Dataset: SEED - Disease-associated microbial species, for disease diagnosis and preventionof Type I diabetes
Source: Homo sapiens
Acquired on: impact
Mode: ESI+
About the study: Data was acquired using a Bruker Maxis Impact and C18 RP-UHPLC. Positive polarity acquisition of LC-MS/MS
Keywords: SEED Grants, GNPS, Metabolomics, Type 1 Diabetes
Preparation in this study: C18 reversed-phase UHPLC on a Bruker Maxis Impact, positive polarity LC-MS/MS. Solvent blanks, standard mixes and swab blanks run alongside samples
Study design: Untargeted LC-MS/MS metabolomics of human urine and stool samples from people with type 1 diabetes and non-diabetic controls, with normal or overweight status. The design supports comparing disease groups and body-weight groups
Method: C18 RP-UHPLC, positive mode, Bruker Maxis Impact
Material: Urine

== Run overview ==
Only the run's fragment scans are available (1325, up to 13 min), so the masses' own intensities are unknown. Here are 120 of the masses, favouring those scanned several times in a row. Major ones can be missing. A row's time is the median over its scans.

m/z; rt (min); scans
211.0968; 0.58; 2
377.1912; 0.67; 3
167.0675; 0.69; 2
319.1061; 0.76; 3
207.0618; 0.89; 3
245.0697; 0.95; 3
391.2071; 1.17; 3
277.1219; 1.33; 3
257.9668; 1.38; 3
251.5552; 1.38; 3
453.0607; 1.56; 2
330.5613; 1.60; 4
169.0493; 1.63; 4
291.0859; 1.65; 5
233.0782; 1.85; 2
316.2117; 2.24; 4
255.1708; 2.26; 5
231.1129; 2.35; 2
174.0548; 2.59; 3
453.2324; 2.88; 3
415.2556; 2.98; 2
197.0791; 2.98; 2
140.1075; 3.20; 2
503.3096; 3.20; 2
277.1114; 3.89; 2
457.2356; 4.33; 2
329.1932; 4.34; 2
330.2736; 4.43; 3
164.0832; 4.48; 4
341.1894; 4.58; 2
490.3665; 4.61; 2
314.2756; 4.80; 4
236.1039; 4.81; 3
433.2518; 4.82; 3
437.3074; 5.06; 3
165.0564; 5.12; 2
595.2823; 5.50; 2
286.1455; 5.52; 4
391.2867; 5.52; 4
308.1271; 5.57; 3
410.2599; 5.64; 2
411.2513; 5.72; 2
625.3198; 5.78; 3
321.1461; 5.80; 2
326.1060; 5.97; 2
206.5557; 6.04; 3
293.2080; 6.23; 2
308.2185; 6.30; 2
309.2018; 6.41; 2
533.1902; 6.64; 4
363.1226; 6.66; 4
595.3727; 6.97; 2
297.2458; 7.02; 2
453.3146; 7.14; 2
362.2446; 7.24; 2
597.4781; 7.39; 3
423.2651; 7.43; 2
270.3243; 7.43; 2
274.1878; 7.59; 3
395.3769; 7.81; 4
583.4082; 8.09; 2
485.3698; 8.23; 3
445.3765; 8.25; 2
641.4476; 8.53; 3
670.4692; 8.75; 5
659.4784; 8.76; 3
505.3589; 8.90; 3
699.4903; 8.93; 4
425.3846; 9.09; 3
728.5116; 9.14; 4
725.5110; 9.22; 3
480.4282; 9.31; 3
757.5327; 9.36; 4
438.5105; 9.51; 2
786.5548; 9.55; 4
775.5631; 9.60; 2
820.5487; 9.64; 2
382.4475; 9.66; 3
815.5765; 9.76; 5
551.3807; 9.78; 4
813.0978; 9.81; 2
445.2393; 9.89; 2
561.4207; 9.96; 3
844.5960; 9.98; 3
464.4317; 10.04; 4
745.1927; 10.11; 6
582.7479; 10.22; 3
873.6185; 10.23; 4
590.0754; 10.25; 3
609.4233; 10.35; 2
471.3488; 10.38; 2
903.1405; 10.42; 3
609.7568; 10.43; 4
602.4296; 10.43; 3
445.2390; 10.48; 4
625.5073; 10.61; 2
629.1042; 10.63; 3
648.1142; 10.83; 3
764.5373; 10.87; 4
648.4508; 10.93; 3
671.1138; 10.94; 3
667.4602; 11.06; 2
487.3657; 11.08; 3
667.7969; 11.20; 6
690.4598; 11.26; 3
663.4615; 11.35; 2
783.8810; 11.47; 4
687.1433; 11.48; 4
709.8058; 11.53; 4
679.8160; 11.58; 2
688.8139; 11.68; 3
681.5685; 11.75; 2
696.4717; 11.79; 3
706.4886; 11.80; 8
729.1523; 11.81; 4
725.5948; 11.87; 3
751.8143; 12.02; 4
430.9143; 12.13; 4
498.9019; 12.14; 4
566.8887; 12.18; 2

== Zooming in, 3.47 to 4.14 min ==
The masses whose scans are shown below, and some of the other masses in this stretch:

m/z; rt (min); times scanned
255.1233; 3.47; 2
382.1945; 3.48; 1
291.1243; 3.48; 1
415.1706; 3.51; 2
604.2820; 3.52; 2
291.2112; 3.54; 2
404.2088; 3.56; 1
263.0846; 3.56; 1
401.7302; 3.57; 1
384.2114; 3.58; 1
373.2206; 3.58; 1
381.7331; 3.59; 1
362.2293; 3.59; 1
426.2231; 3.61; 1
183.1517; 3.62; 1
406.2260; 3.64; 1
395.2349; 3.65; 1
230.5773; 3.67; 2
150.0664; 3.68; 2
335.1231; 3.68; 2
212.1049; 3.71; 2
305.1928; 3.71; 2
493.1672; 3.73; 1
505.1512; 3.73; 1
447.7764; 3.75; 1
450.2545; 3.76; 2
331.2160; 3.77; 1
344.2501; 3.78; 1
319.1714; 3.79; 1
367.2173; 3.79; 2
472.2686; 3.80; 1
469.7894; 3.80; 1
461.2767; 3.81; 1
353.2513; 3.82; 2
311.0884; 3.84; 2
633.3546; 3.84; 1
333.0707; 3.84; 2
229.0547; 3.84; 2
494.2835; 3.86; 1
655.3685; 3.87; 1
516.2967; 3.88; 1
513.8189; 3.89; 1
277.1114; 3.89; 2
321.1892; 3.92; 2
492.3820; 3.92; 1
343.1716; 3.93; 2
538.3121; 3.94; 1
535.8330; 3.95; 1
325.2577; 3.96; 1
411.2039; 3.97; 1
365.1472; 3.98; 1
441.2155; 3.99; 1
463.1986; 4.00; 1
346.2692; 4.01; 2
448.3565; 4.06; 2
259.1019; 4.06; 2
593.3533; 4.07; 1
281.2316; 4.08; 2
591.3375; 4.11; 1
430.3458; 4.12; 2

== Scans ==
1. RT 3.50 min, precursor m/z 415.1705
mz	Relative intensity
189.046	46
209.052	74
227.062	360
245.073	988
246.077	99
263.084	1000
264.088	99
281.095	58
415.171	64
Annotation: Candidate ion formulas, none certain: C22H27N2O4S+ 0.51. The first would be C22H26N2O4S as [M+H]+.

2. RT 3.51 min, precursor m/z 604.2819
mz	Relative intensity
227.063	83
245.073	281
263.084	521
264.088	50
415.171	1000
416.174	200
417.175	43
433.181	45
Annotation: Candidate ion formulas, none certain: C28H46NO11S+ 0.08.

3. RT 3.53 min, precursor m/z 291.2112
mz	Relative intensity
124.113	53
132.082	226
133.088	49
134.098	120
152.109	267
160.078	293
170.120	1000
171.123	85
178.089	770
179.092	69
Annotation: Best ion formula, uncertain: C17H27N2O2+. This scan alone may not settle the call. Much of the strong signal is not assigned to this ion.

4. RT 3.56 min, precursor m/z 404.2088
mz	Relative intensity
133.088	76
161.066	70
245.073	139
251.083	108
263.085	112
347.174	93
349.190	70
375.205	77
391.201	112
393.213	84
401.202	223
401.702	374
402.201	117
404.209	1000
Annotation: No annotation.

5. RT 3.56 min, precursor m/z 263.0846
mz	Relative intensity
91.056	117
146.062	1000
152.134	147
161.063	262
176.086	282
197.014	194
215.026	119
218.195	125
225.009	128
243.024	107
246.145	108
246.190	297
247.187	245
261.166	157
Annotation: Candidate ion formulas, none certain: C13H15N2O2S+ 0.27.

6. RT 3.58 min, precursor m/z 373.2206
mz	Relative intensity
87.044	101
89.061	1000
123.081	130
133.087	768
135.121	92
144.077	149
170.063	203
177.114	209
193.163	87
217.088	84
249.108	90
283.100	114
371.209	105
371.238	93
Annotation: Ion C19H33O7+, likely [M+H]+ of C19H32O7; structure open. Confidence 0.88. Likely class: Fatty Acyls. This scan alone may not settle the call.
Chance of each structure for C19H32O7 [M+H]+:
CC1=CC(=O)CC(C)(C)C1CCC(C)OC1OC(CO)C(O)C(O)C1O 10%
other 90%
Peak formulas, by exact mass:
m/z 177.114 C8H17O4+
m/z 133.087 C6H13O3+
m/z 123.081 C8H11O+
m/z 89.061 C4H9O2+
m/z 87.044 C4H7O2+

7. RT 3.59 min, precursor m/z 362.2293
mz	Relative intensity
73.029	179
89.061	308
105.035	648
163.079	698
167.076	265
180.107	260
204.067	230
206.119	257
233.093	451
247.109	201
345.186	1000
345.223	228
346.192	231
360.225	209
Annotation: By mass alone: 89.061 C4H9O2+, 73.029 C3H5O2+. Often a marker: 89.061 (polyethylene glycol unit); isomers are possible.

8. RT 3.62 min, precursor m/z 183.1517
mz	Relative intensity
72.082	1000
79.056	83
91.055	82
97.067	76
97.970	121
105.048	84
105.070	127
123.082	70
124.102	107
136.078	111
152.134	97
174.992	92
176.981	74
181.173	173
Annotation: Ion C10H19N2O+, likely [M+H]+ of C10H18N2O; structure open. This scan alone may not settle the call. Confidence 0.78.
Peak formulas, by exact mass:
m/z 123.082 C8H11O+ (loss of C2H8N2)
m/z 105.070 C8H9+
m/z 91.055 C7H7+
m/z 72.082 C4H10N+

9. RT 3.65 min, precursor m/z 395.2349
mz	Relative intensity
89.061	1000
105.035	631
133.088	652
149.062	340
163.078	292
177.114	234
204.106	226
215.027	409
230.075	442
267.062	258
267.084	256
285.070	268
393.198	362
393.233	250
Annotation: By mass alone: 89.061 C4H9O2+. Often a marker: 89.061 (polyethylene glycol unit); isomers are possible.

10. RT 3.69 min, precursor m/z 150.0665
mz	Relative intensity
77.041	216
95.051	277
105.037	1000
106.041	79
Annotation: Ion C7H8N3O+, likely [M+H]+ of C7H7N3O; structure open. Much of the strong signal is not assigned to this ion.

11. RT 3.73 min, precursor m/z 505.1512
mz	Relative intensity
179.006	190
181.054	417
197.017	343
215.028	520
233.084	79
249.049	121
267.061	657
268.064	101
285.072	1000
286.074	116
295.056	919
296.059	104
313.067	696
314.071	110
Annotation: Reads as iron adduct ion (FeC17H34N2O10Na+). Confidence 0.68.

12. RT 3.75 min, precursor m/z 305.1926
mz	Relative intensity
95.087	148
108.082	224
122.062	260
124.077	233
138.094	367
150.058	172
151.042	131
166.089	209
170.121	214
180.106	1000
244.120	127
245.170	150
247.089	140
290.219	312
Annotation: Mass differences fit C2H4O2 to 245.170. By mass alone: 108.082 C7H10N+, 95.087 C7H11+.

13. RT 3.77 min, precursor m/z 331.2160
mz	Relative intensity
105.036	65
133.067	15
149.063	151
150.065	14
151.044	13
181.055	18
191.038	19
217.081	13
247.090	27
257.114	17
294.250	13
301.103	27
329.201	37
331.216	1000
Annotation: No annotation.

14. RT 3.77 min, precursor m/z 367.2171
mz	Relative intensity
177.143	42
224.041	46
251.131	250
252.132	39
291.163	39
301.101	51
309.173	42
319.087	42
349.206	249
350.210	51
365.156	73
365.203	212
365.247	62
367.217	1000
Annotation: Mass differences fit H2O to 349.206. Candidate ion formulas, none certain: C17H35O6S+ 0.23; C18H31N4O2S+ 0.14.

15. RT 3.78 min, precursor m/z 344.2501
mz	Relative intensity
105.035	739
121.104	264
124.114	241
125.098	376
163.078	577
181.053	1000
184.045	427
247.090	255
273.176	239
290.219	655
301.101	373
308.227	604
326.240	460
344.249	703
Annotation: Mass differences fit H2O to 326.240, 2 H2O to 308.227, 3 H2O to 290.219.

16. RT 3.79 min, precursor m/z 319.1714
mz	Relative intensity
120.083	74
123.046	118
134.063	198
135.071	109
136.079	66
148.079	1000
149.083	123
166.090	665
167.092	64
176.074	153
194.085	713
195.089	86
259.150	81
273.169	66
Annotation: Candidate ion formulas, none certain: C14H27N2O4S+ 0.08.

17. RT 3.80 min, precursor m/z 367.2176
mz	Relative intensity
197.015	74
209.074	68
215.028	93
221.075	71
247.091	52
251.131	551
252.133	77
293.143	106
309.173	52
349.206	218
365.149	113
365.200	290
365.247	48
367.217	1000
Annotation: Ion C23H28FN2O+; neutral C23H27FN2O, RDBE 11; structure open.
Peak formulas, by exact mass:
m/z 367.217 precursor
m/z 349.206 C23H26FN2+ (loss of H2O)
m/z 293.143 C19H18FN2+ (loss of C4H10O)
m/z 221.075 C16H10F+
m/z 209.074 C15H10F+

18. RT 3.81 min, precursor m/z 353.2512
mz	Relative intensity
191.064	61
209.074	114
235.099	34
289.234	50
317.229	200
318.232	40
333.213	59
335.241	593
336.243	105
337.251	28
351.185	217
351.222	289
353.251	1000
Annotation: Mass differences fit H2O to 335.241, 2 H2O to 317.229.

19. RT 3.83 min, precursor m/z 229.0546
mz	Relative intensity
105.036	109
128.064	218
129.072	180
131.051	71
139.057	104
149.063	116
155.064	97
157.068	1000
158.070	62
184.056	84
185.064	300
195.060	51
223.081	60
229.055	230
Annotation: Mass differences fit CO2 to 185.064. Candidate ion formulas, none certain: C10H13O4S+ 0.68. The first would be C10H12O4S as [M+H]+. If C10H13O4S+: assigned ions: 185.064 C9H13O2S+, 157.068 C8H13OS+, 139.057 C8H11S+, 131.051 C6H11OS+, 105.036 C4H9OS+.

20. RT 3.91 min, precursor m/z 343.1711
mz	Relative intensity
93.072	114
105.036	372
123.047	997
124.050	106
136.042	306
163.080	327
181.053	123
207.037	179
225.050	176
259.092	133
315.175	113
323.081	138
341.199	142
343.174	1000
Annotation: Mass differences fit CO to 315.175.

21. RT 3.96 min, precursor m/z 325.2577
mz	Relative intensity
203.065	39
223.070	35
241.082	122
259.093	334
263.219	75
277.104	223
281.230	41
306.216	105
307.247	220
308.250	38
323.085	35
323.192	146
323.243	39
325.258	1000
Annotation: Mass differences fit H2O to 307.247.

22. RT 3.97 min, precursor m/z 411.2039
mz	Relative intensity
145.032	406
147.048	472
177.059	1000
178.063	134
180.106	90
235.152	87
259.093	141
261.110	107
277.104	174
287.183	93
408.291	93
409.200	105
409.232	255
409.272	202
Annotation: Best ion formula, uncertain: C21H31O8+. This scan alone may not settle the call.

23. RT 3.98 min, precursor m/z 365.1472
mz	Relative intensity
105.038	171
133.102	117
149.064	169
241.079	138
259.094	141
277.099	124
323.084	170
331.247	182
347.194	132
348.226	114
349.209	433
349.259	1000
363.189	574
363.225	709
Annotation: Best ion formula, uncertain: C19H22N2NaO4+. This ion alone may not settle the call. Much of the strong signal is not assigned to this ion.

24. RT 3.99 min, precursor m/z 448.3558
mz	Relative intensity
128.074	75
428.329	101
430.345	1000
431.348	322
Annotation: Best ion formula, uncertain: C26H46N3O3+. This scan alone may not settle the call. Confidence 0.71.
Peak formulas, by exact mass:
m/z 430.345 C26H44N3O2+ (loss of H2O)

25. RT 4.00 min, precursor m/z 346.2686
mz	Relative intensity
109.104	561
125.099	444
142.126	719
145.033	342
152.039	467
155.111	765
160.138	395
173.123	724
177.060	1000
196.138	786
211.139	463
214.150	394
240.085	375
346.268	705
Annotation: Unassigned.

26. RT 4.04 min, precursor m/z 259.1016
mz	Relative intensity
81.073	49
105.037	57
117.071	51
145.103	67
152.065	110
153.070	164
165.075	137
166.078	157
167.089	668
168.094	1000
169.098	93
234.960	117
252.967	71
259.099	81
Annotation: Candidate ion formulas, none certain: C13H15N4S+ 0.48.

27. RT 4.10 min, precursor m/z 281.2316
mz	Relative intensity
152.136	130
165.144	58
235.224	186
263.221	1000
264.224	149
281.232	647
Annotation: Mass differences fit H2O to 263.221, CH2O2 to 235.224.

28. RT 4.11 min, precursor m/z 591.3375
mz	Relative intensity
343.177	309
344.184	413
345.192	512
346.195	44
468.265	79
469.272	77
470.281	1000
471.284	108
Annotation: Best ion formula, uncertain: C28H48N4NaO8+. Confidence 0.87. Likely class: Carboxylic acids and derivatives. This ion alone may not settle the call.

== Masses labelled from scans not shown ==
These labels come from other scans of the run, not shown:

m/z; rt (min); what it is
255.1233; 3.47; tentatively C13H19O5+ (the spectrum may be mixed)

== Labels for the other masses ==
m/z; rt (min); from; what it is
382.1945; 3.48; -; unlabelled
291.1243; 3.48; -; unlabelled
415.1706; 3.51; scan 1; unlabelled
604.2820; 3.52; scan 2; unlabelled
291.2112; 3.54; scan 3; tentatively C17H27N2O2+ (the spectrum may be mixed)
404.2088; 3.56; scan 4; unlabelled
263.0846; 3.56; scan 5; unlabelled
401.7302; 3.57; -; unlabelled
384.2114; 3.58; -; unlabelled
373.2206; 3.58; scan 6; probably C19H32O7 [M+H]+
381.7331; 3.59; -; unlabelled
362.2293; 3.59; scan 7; unlabelled
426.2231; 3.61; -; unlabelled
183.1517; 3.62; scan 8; probably C10H18N2O [M+H]+
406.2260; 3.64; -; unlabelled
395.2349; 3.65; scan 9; unlabelled
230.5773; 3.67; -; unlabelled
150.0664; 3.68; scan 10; probably C7H7N3O [M+H]+ (the spectrum may be mixed)
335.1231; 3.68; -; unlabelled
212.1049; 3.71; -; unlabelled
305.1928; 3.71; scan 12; unlabelled
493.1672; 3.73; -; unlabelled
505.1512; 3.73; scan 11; probably an iron adduct ion
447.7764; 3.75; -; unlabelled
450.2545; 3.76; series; likely a PEG-type polymer or detergent, in a series 44.026 Da apart in neutral mass
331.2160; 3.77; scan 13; unlabelled
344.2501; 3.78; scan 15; unlabelled
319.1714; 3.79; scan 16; unlabelled
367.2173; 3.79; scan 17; C23H28FN2O+
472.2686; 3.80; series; likely a PEG-type polymer or detergent, in a series 44.026 Da apart in neutral mass
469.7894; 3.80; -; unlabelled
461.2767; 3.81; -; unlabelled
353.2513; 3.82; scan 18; unlabelled
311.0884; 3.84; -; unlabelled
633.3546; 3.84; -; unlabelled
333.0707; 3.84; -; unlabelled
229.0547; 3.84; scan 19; unlabelled
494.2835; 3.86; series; likely a PEG-type polymer or detergent, in a series 44.026 Da apart in neutral mass
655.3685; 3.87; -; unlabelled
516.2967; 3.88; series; likely a PEG-type polymer or detergent, in a series 44.026 Da apart in neutral mass
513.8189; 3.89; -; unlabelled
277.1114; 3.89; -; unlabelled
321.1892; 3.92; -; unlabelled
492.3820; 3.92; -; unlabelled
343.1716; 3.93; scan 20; unlabelled
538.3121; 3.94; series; likely a PEG-type polymer or detergent, in a series 44.026 Da apart in neutral mass
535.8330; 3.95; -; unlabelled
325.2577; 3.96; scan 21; unlabelled
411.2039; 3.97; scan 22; tentatively C21H31O8+
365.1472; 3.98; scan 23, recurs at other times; tentatively C19H22N2NaO4+ (the spectrum may be mixed) (perhaps background, or a peak's tail)
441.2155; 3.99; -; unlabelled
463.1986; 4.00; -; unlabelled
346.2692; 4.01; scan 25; unlabelled
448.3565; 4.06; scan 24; tentatively C26H46N3O3+
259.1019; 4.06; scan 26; unlabelled
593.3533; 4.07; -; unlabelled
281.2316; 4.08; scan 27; unlabelled
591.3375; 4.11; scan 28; tentatively C28H48N4NaO8+
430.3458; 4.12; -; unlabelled